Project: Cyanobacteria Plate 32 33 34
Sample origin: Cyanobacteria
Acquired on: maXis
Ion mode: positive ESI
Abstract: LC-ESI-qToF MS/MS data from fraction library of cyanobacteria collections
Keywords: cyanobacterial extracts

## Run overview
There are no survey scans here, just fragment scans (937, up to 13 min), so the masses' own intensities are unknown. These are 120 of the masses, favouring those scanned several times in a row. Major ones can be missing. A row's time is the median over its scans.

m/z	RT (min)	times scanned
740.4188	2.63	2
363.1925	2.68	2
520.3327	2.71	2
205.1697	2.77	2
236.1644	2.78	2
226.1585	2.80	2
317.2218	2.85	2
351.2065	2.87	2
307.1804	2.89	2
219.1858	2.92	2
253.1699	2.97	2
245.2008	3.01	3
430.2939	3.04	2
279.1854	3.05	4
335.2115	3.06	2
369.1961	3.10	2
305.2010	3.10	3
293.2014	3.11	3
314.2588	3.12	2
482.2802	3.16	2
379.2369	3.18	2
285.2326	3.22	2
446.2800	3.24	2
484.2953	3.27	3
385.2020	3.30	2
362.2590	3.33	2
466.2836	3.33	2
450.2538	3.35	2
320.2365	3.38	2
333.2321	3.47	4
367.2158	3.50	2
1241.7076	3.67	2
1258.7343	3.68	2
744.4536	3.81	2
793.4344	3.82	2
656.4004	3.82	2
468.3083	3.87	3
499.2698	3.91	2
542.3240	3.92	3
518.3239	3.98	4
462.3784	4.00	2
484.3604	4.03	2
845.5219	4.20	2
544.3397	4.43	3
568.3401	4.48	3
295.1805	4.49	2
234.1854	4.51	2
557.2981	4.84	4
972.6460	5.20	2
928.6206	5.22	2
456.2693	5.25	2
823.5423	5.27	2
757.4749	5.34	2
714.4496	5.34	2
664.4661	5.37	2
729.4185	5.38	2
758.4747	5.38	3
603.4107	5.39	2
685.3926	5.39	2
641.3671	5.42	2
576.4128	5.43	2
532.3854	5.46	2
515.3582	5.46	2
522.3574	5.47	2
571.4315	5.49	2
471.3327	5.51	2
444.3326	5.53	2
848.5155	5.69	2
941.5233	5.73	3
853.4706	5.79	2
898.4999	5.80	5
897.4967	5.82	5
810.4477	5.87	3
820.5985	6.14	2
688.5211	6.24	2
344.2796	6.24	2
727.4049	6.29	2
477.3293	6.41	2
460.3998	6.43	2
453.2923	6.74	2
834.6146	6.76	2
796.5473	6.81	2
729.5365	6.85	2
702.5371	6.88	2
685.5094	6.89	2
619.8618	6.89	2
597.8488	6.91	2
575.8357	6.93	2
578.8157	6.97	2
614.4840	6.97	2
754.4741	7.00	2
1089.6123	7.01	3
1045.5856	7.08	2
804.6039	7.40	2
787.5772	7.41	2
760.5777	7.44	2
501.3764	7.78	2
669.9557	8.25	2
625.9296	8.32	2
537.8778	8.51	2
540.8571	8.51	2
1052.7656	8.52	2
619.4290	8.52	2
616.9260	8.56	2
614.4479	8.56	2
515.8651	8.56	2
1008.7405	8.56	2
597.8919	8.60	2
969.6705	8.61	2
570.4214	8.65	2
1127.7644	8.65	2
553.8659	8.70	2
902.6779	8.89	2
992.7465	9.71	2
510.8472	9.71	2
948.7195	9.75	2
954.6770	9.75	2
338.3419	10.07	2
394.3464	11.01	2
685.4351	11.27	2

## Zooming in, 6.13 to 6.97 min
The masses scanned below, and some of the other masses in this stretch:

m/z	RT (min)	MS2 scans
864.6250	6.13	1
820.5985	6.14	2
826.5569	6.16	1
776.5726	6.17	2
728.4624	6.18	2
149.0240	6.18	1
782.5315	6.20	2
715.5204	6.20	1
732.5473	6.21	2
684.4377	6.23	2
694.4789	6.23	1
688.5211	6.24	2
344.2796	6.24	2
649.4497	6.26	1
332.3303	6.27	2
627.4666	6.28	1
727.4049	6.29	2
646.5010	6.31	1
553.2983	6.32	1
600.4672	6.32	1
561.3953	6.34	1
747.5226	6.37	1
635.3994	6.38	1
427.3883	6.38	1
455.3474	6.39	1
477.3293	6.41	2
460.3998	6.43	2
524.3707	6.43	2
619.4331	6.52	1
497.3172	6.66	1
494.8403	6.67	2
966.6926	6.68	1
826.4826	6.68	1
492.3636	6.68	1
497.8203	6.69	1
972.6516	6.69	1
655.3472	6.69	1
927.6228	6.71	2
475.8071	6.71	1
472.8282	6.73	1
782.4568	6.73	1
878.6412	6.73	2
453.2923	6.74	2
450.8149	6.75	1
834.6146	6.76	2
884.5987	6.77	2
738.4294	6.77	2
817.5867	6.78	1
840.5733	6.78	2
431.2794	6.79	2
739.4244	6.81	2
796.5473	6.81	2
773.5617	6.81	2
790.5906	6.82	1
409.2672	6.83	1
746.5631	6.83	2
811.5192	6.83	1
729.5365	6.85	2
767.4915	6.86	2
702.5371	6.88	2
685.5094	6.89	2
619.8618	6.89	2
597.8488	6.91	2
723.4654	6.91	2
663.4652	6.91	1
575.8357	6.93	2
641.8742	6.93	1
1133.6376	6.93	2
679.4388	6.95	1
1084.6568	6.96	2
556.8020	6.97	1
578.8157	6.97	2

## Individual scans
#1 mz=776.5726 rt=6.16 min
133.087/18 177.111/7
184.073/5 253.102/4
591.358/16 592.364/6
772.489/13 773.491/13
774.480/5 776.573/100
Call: Small ions: 133.087 C6H13O3+. No formula scored well. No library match.

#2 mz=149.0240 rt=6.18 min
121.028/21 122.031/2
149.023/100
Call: The ion is C8H5O3+.
Peak assignments: 121.028 C7H5O2+ (CO lost) | 149.023 precursor

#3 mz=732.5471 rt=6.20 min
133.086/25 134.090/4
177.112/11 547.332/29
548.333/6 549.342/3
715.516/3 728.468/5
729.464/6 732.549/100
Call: Ion C36H78NO13+, likely [M+NH4]+ of C36H74O13; structure open.
Chance of each structure for C36H74O13 [M+NH4]+: CCCCCCCCCCCCOCCOCCOCCOCCOCCOCCOCCOCCOCCOCCOCCOCCO: 23% | CCCCCCCCCCC(C)OCCOCCOCCOCCOCCOCCOCCOCCOCCOCCOCCOCCO (in silico): 4% | not listed: 73%
Peak assignments: 133.086 C6H13O3+ | 547.332 C24H51O13+ | 715.516 C36H75O13+ (NH3 lost) | 732.549 precursor

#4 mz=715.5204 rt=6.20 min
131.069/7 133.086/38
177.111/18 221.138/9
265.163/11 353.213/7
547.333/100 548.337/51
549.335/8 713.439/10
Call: Appears at about the same time as scan 3, and together they fit one molecule, C36H74O13, as [M+NH4]+ there and [M+H]+ here. So this ion is probably C36H75O13+.
Chance of each structure for C36H74O13 [M+H]+: CCCCCCCCCCCCOCCOCCOCCOCCOCCOCCOCCOCCOCCOCCOCCOCCO: 46% | not listed: 54%
Peak assignments: 131.069 C6H11O3+ | 133.086 C6H13O3+ | 221.138 C10H21O5+ | 265.163 C12H25O6+ | 547.333 C24H51O13+

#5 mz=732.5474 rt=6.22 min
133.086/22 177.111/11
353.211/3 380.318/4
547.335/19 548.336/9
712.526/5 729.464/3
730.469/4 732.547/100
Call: Ion C36H78NO13+, likely [M+NH4]+ of C36H74O13; structure open.
Chance of each structure for C36H74O13 [M+NH4]+: CCCCCCCCCCCCOCCOCCOCCOCCOCCOCCOCCOCCOCCOCCOCCOCCO: 23% | CCCCCCCCCCC(C)OCCOCCOCCOCCOCCOCCOCCOCCOCCOCCOCCOCCO (in silico): 4% | not listed: 73%
Peak assignments: 133.086 C6H13O3+ | 353.211 C23H29O3+ | 547.335 C24H51O13+ | 732.547 precursor

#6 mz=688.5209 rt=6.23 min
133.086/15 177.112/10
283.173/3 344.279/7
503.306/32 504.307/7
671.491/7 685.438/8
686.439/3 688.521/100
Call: Best ion formula, uncertain: C34H74NO12+.
Peak assignments: 133.086 C6H13O3+ | 344.279 C19H38NO4+ | 503.306 C22H47O12+ | 671.491 C34H71O12+ (NH3 lost) | 688.521 precursor

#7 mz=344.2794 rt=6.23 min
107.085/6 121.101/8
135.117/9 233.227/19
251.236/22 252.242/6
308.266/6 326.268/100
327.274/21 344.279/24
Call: The ion is C19H38NO4+.
Peak assignments: 107.085 C8H11+ | 121.101 C9H13+ | 135.117 C10H15+ | 233.227 C17H29+ | 251.236 C17H31O+ (C2H7NO3 lost) | 326.268 C19H36NO3+ (H2O lost) | 344.279 precursor

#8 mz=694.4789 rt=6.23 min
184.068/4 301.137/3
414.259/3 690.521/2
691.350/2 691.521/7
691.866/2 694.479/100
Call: Best ion formula, uncertain: C39H69NO7P+.

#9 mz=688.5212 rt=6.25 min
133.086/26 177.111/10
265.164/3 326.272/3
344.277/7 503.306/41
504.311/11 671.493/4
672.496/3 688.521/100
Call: Best ion formula, uncertain: C34H74NO12+.
Chance of each structure for C34H70O12 [M+NH4]+: CCCCCCCCCCCCOCCOCCOCCOCCOCCOCCOCCOCCOCCOCCOCCO: 20% | not listed: 80%
Peak assignments: 133.086 C6H13O3+ | 265.164 C12H25O6+ | 344.277 C19H38NO4+ | 503.306 C22H47O12+ | 671.493 C34H71O12+ (NH3 lost) | 688.521 precursor

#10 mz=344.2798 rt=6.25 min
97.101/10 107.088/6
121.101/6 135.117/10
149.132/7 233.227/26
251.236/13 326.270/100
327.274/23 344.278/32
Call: The ion is C19H38NO4+. Class: Carboxylic acids and derivatives. Possibly formed in the source.
Peak assignments: 97.101 C7H13+ | 121.101 C9H13+ | 135.117 C10H15+ | 149.132 C11H17+ | 233.227 C17H29+ | 251.236 C17H31O+ (C2H7NO3 lost) | 326.270 C19H36NO3+ (H2O lost) | 344.278 precursor

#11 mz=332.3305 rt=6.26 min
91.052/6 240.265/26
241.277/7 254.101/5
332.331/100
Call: The ion is C23H42N+. A better scan would help confirm this.

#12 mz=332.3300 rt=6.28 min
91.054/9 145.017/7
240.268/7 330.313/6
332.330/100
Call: [M]+ of C23H42N; a weak lead is Benzyl-dimethyl-tetradecylammonium, CCCCCCCCCCCCCC[N+](C)(C)Cc1ccccc1 or something close to it.
Peak assignments: 91.054 C7H7+ | 240.268 C16H34N+ (C7H8 lost) | 332.330 precursor

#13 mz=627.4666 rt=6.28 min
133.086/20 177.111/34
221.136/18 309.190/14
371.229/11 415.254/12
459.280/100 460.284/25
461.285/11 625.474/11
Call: Ion C32H67O11+, likely [M+H]+ of C32H66O11; structure open. A better scan would help confirm this.
Chance of each structure for C32H66O11 [M+H]+: CCCCCCCCCCCCOCCOCCOCCOCCOCCOCCOCCOCCOCCOCCO: 26% | not listed: 74%
Peak assignments: 133.086 C6H13O3+ | 309.190 C14H29O7+ | 371.229 C16H35O9+ | 415.254 C18H39O10+ | 459.280 C20H43O11+

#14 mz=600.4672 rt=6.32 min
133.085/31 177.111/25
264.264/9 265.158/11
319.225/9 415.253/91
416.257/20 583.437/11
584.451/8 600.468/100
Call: [M+NH4]+ of C30H62O10; a weak lead is Polidocanol, CCCCCCCCCCCCOCCOCCOCCOCCOCCOCCOCCOCCOCCO or something close to it. A better scan would help confirm this.
Peak assignments: 265.158 C19H21O+ | 319.225 C20H31O3+ | 415.253 C18H39O10+ | 600.468 precursor

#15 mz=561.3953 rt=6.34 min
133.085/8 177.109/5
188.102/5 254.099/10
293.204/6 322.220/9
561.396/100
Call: Best ion formula, uncertain: C28H58NaO9+. This ion alone may not settle the call.

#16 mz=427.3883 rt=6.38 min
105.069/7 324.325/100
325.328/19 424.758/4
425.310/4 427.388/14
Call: Ion C25H51N2O3+, likely [M+H]+ of C25H50N2O3; structure open. Class: Carboxylic acids and derivatives.
Chance of each structure for C25H50N2O3 [M+H]+: carboxymethyl-dimethyl-[3-(octadecanoylamino)propyl]azanium, CCCCCCCCCCCCCCCCCC(=O)NCCC[N+](C)(C)CC(=O)[O-]: 48% | not listed: 52%
Peak assignments: 105.069 C8H9+ | 324.325 C21H42NO+ | 427.388 precursor

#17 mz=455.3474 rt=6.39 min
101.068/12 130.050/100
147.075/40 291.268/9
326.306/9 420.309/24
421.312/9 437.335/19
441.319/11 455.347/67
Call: Ion C25H47N2O5+, likely [M+H]+ of C25H46N2O5; structure open.
Peak assignments: 130.050 C5H8NO3+ | 291.268 C20H35O+ | 326.306 C20H40NO2+ | 420.309 C25H42NO4+ (H2O + NH3 lost) | 437.335 C25H45N2O4+ (H2O lost) | 455.347 precursor

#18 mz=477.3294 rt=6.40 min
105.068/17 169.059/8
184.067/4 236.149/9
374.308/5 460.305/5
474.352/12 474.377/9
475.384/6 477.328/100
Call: Elutes with scan 17, and together they fit one molecule, C25H46N2O5, as [M+H]+ there and [M+Na]+ here. That would make the ion C25H46N2NaO5+.
Peak assignments: 169.059 C5H10N2NaO3+ | 236.149 C10H22NO5+ | 460.305 C25H43NNaO5+ (NH3 lost) | 477.328 precursor

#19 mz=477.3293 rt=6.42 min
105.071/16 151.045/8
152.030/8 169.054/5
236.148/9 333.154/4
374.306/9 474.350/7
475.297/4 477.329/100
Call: Comes out with scan 17, and together they fit one molecule, C25H46N2O5, as [M+H]+ there and [M+Na]+ here. So this ion is probably C25H46N2NaO5+.
Peak assignments: 105.071 C8H9+ | 236.148 C10H22NO5+ | 374.306 C24H40NO2+ | 477.329 precursor

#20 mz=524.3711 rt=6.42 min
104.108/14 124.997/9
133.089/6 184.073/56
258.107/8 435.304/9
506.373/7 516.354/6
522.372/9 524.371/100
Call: Level 3: LPC 18:0 | C26H54NO7P | [M+H]+.
Peak assignments: 104.108 C5H14NO+ | 184.073 C5H15NO4P+ | 435.304 C26H44O3P+ | 524.371 precursor

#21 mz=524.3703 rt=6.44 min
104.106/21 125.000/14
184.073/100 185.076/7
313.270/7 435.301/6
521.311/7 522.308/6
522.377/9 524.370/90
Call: LPC 18:0, C26H54NO7P, [M+H]+; lysophosphatidylcholine by its class-specific fragments.
Peak assignments: 104.106 C5H14NO+ | 125.000 C2H6O4P+ | 184.073 C5H15NO4P+ | 435.301 C26H44O3P+ | 524.370 precursor

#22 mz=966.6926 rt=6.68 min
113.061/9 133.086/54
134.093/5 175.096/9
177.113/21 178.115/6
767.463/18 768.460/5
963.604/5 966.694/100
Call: Ion C47H100NO18+, likely [M+NH4]+ of C47H96O18; structure open.
Peak assignments: 133.086 C6H13O3+ | 175.096 C8H15O4+ | 767.463 C34H71O18+ | 768.460 C33H70NO18+ | 966.694 precursor

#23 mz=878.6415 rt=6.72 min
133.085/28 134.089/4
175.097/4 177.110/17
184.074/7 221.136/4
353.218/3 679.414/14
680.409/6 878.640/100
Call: Best ion formula, uncertain: C43H92NO16+.
Peak assignments: 133.085 C6H13O3+ | 175.097 C8H15O4+ | 353.218 C16H33O8+ | 679.414 C30H63O16+ | 680.409 C29H62NO16+ | 878.640 precursor

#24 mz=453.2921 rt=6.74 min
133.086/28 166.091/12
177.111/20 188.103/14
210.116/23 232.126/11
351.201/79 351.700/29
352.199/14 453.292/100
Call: Small ions: 133.086 C6H13O3+. No formula scored well. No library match.

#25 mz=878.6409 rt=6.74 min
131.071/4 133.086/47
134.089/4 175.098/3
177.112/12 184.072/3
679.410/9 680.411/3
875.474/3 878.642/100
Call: Best ion formula, uncertain: C43H92NO16+.
Chance of each structure for C43H88O16 [M+NH4]+: CCCCCCCCCCCCCOCCOCCOCCOCCOCCOCCOCCOCCOCCOCCOCCOCCOCCOCCOCCO: 32% | not listed: 68%
Peak assignments: 131.071 C6H11O3+ | 133.086 C6H13O3+ | 679.410 C30H63O16+ | 878.642 precursor

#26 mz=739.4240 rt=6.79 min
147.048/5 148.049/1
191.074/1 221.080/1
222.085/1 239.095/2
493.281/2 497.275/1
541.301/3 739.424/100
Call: Ion C37H64NaO13+, likely [M+Na]+ of C37H64O13; structure open. This ion alone may not settle the call.
Peak assignments: 221.080 C12H13O4+ | 493.281 C27H41O8+ | 739.424 precursor

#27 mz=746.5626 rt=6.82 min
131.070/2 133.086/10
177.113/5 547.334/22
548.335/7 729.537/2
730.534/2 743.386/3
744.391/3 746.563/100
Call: Ion C37H80NO13+, likely [M+NH4]+ of C37H76O13; structure open.
Chance of each structure for C37H76O13 [M+NH4]+: CCCCCCCCCCCCCOCCOCCOCCOCCOCCOCCOCCOCCOCCOCCOCCOCCO: 9% | CCCCCCCCCCCC(C)OCCOCCOCCOCCOCCOCCOCCOCCOCCOCCOCCOCCO (in silico): 6% | not listed: 85%
Peak assignments: 131.070 C6H11O3+ | 133.086 C6H13O3+ | 547.334 C24H51O13+ | 729.537 C37H77O13+ (NH3 lost) | 730.534 C36H76NO13+ (CH4 lost) | 746.563 precursor

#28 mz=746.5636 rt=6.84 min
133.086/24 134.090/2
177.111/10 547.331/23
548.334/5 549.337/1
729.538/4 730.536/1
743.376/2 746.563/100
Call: Ion C37H80NO13+, likely [M+NH4]+ of C37H76O13; structure open. Class: Organooxygen compounds.
Chance of each structure for C37H76O13 [M+NH4]+: CCCCCCCCCCCCCOCCOCCOCCOCCOCCOCCOCCOCCOCCOCCOCCOCCO: 9% | CCCCCCCCCCCC(C)OCCOCCOCCOCCOCCOCCOCCOCCOCCOCCOCCOCCO (in silico): 6% | not listed: 85%
Peak assignments: 133.086 C6H13O3+ | 547.331 C24H51O13+ | 729.538 C37H77O13+ (NH3 lost) | 746.563 precursor

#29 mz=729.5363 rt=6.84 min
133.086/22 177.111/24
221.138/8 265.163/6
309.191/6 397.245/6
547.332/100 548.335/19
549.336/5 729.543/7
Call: Appears at about the same time as scan 27, and together they fit one molecule, C37H76O13, as [M+NH4]+ there and [M+H]+ here. So this ion is probably C37H77O13+.
Chance of each structure for C37H76O13 [M+H]+: CCCCCCCCCCCC(C)OCCOCCOCCOCCOCCOCCOCCOCCOCCOCCOCCOCCO (in silico): 12% | CCCCCCCCCCCCCOCCOCCOCCOCCOCCOCCOCCOCCOCCOCCOCCOCCO: 8% | CCCCCCCC(CCCCC)OCCOCCOCCOCCOCCOCCOCCOCCOCCOCCOCCOCCO: 4% | CCCCCCC(CCCCC)COCCOCCOCCOCCOCCOCCOCCOCCOCCOCCOCCOCCO: 3% | not listed: 73%
Peak assignments: 133.086 C6H13O3+ | 221.138 C10H21O5+ | 265.163 C12H25O6+ | 309.191 C14H29O7+ | 397.245 C18H37O9+ | 547.332 C24H51O13+ | 729.543 precursor

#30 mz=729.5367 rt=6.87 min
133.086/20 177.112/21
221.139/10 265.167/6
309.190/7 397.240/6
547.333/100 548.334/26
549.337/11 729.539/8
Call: Appears at about the same time as scan 27, and the two masses fit one molecule, C37H76O13, as [M+NH4]+ there and [M+H]+ here. So this ion is probably C37H77O13+.
Chance of each structure for C37H76O13 [M+H]+: CCCCCCCCCCCC(C)OCCOCCOCCOCCOCCOCCOCCOCCOCCOCCOCCOCCO (in silico): 12% | CCCCCCCCCCCCCOCCOCCOCCOCCOCCOCCOCCOCCOCCOCCOCCOCCO: 8% | CCCCCCCC(CCCCC)OCCOCCOCCOCCOCCOCCOCCOCCOCCOCCOCCOCCO: 4% | CCCCCCC(CCCCC)COCCOCCOCCOCCOCCOCCOCCOCCOCCOCCOCCOCCO: 3% | not listed: 73%
Peak assignments: 133.086 C6H13O3+ | 221.139 C10H21O5+ | 309.190 C14H29O7+ | 397.240 C18H37O9+ | 547.333 C24H51O13+ | 729.539 precursor

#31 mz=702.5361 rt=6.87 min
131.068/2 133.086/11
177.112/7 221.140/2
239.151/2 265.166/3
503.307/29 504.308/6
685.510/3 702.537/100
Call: Ion C35H76NO12+, likely [M+NH4]+ of C35H72O12; structure open.
Chance of each structure for C35H72O12 [M+NH4]+: CCCCCCCCCCCC(C)OCCOCCOCCOCCOCCOCCOCCOCCOCCOCCOCCO (in silico): 6% | CCCCCCCCCCCCCOCCOCCOCCOCCOCCOCCOCCOCCOCCOCCOCCO: 5% | not listed: 89%
Peak assignments: 133.086 C6H13O3+ | 503.307 C22H47O12+ | 685.510 C35H73O12+ (NH3 lost) | 702.537 precursor

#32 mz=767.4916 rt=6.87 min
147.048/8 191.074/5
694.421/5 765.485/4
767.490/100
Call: Comes out with scan 27, and the two masses fit one molecule, C37H76O13, as [M+NH4]+ there and [M+K]+ here. That would make the ion C37H76KO13+.

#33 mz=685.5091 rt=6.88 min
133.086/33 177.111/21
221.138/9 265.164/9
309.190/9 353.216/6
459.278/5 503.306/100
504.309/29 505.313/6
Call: Appears at about the same time as scan 31, and the two masses fit one molecule, C35H72O12, as [M+NH4]+ there and [M+H]+ here. That would make the ion C35H73O12+.
Chance of each structure for C35H72O12 [M+H]+: CCCCCCCCCCCCCOCCOCCOCCOCCOCCOCCOCCOCCOCCOCCOCCO: 13% | CCCCCCCCCCCC(C)OCCOCCOCCOCCOCCOCCOCCOCCOCCOCCOCCO (in silico): 8% | not listed: 79%
Peak assignments: 133.086 C6H13O3+ | 221.138 C10H21O5+ | 265.164 C12H25O6+ | 309.190 C14H29O7+ | 353.216 C16H33O8+ | 459.278 C20H43O11+ | 503.306 C22H47O12+

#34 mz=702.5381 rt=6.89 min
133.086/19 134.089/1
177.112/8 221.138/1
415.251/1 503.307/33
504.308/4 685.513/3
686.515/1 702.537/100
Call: Best ion formula, uncertain: C35H76NO12+.
Chance of each structure for C35H72O12 [M+NH4]+: CCCCCCCCCCCCCOCCOCCOCCOCCOCCOCCOCCOCCOCCOCCOCCO: 26% | CCCCCCCCCCCC(C)OCCOCCOCCOCCOCCOCCOCCOCCOCCOCCOCCO (in silico): 4% | not listed: 70%
Peak assignments: 133.086 C6H13O3+ | 503.307 C22H47O12+ | 685.513 C35H73O12+ (NH3 lost) | 702.537 precursor

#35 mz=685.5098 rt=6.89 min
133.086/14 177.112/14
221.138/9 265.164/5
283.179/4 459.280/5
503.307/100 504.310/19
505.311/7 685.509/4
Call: Appears at about the same time as scan 31, and the two masses fit one molecule, C35H72O12, as [M+NH4]+ there and [M+H]+ here. The ion is then C35H73O12+.
Chance of each structure for C35H72O12 [M+H]+: CCCCCCCCCCCCCOCCOCCOCCOCCOCCOCCOCCOCCOCCOCCOCCO: 13% | CCCCCCCCCCCC(C)OCCOCCOCCOCCOCCOCCOCCOCCOCCOCCOCCO (in silico): 8% | not listed: 79%
Peak assignments: 133.086 C6H13O3+ | 221.138 C10H21O5+ | 265.164 C12H25O6+ | 459.280 C20H43O11+ | 503.307 C22H47O12+ | 685.509 precursor

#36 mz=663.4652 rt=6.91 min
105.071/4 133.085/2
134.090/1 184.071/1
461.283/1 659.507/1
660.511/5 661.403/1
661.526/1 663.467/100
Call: The ion is C33H68NaO11+. This ion alone may not settle the call.

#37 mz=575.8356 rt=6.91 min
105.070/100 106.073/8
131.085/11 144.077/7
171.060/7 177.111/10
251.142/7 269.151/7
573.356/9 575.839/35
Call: Small ions: 131.085 C10H11+, 105.070 C8H9+. No formula scored well. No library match.

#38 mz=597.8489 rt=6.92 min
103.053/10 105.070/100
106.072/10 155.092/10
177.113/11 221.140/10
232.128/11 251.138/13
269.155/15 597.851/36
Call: Small ions: 105.070 C8H9+, 103.053 C8H7+. No formula scored well. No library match.

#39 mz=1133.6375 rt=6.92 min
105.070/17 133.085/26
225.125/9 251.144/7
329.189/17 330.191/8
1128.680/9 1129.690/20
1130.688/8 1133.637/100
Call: Small ions: 105.070 C8H9+. No formula scored well. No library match.

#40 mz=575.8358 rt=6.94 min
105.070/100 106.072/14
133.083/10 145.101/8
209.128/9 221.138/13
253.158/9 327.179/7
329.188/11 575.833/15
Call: Small ions: 145.101 C11H13+, 105.070 C8H9+. No formula scored well. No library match.

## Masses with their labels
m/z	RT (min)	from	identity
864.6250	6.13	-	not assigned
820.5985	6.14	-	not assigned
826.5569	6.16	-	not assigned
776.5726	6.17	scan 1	not assigned
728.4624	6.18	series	likely an ethoxylated polymer, one of a series with steps of C2H4O
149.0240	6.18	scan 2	C8H5O3+
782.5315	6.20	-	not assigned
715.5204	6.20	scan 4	probably C36H74O13 [M+H]+
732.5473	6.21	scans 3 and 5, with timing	probably [M+NH4]+ of the molecule that gives 715.5204 (C36H74O13)
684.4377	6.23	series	likely an ethoxylated polymer, one of a series with steps of C2H4O
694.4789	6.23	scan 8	tentatively C39H69NO7P+
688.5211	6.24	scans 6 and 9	tentatively C34H74NO12+
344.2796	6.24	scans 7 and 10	C19H38NO4+
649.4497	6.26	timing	probably [M+Na]+ of the molecule that gives 627.4666 (C32H66O11)
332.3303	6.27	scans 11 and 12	tentatively Benzyl-dimethyl-tetradecylammonium or an isomer, C23H42N [M]+, usually a lab contaminant
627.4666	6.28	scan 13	probably C32H66O11 [M+H]+
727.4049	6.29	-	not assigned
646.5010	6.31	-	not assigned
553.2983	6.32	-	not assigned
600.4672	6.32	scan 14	tentatively Polidocanol or an isomer, C30H62O10 [M+NH4]+, usually a lab contaminant
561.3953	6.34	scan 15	tentatively C28H58NaO9+
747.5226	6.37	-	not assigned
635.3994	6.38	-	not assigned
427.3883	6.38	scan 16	probably C25H50N2O3 [M+H]+
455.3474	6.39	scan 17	probably C25H46N2O5 [M+H]+
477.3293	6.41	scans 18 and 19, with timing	probably [M+Na]+ of the molecule that gives 455.3474 (C25H46N2O5)
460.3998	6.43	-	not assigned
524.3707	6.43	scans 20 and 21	LPC 18:0, C26H54NO7P [M+H]+
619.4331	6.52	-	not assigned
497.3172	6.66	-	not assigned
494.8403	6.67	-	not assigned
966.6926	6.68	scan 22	probably C47H96O18 [M+NH4]+
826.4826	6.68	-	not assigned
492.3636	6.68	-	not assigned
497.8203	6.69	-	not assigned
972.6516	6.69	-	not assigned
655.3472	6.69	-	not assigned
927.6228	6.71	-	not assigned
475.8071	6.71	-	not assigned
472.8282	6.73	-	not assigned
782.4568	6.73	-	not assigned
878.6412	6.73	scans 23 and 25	tentatively C43H92NO16+
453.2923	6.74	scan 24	not assigned
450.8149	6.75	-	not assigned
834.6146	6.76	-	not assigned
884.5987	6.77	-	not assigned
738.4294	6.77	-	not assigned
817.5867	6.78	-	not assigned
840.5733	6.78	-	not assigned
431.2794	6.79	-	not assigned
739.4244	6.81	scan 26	probably C37H64O13 [M+Na]+
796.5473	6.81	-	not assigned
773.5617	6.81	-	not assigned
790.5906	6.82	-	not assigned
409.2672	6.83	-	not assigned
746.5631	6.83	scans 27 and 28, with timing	probably [M+NH4]+ of the molecule that gives 729.5365 (C37H76O13)
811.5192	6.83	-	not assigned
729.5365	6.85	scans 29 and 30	probably C37H76O13 [M+H]+
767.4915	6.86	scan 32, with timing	probably [M+K]+ of the molecule that gives 729.5365 (C37H76O13)
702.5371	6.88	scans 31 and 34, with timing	probably [M+NH4]+ of the molecule that gives 685.5094 (C35H72O12)
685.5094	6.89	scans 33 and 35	probably C35H72O12 [M+H]+
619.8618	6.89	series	likely an ethoxylated polymer, one of a series with steps of C2H4O
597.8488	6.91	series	likely an ethoxylated polymer, one of a series with steps of C2H4O
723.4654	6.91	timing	probably [M+K]+ of the molecule that gives 685.5094 (C35H72O12)
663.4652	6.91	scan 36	probably C33H68NaO11+
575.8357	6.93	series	likely an ethoxylated polymer, one of a series with steps of C2H4O
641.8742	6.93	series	likely an ethoxylated polymer, one of a series with steps of C2H4O
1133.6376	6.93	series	likely an ethoxylated polymer, one of a series with steps of C2H4O
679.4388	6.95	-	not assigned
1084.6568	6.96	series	likely an ethoxylated polymer, one of a series with steps of C2H4O
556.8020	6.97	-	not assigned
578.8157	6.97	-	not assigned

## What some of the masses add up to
- At 6.20 min, 2 masses probably come from one molecule, C36H74O13: 715.5204 [M+H]+ and 732.5473 [M+NH4]+.
- At 6.28 min, 2 masses probably come from one molecule, C32H66O11: 627.4666 [M+H]+ and 649.4497 [M+Na]+.
- At 6.39 min, 2 masses probably come from one molecule, C25H46N2O5: 455.3474 [M+H]+ and 477.3293 [M+Na]+.
- At 6.85 min, 3 masses probably come from one molecule, C37H76O13: 729.5365 [M+H]+, 746.5631 [M+NH4]+ and 767.4915 [M+K]+.
- At 6.89 min, 3 masses probably come from one molecule, C35H72O12: 685.5094 [M+H]+, 702.5371 [M+NH4]+ and 723.4654 [M+K]+.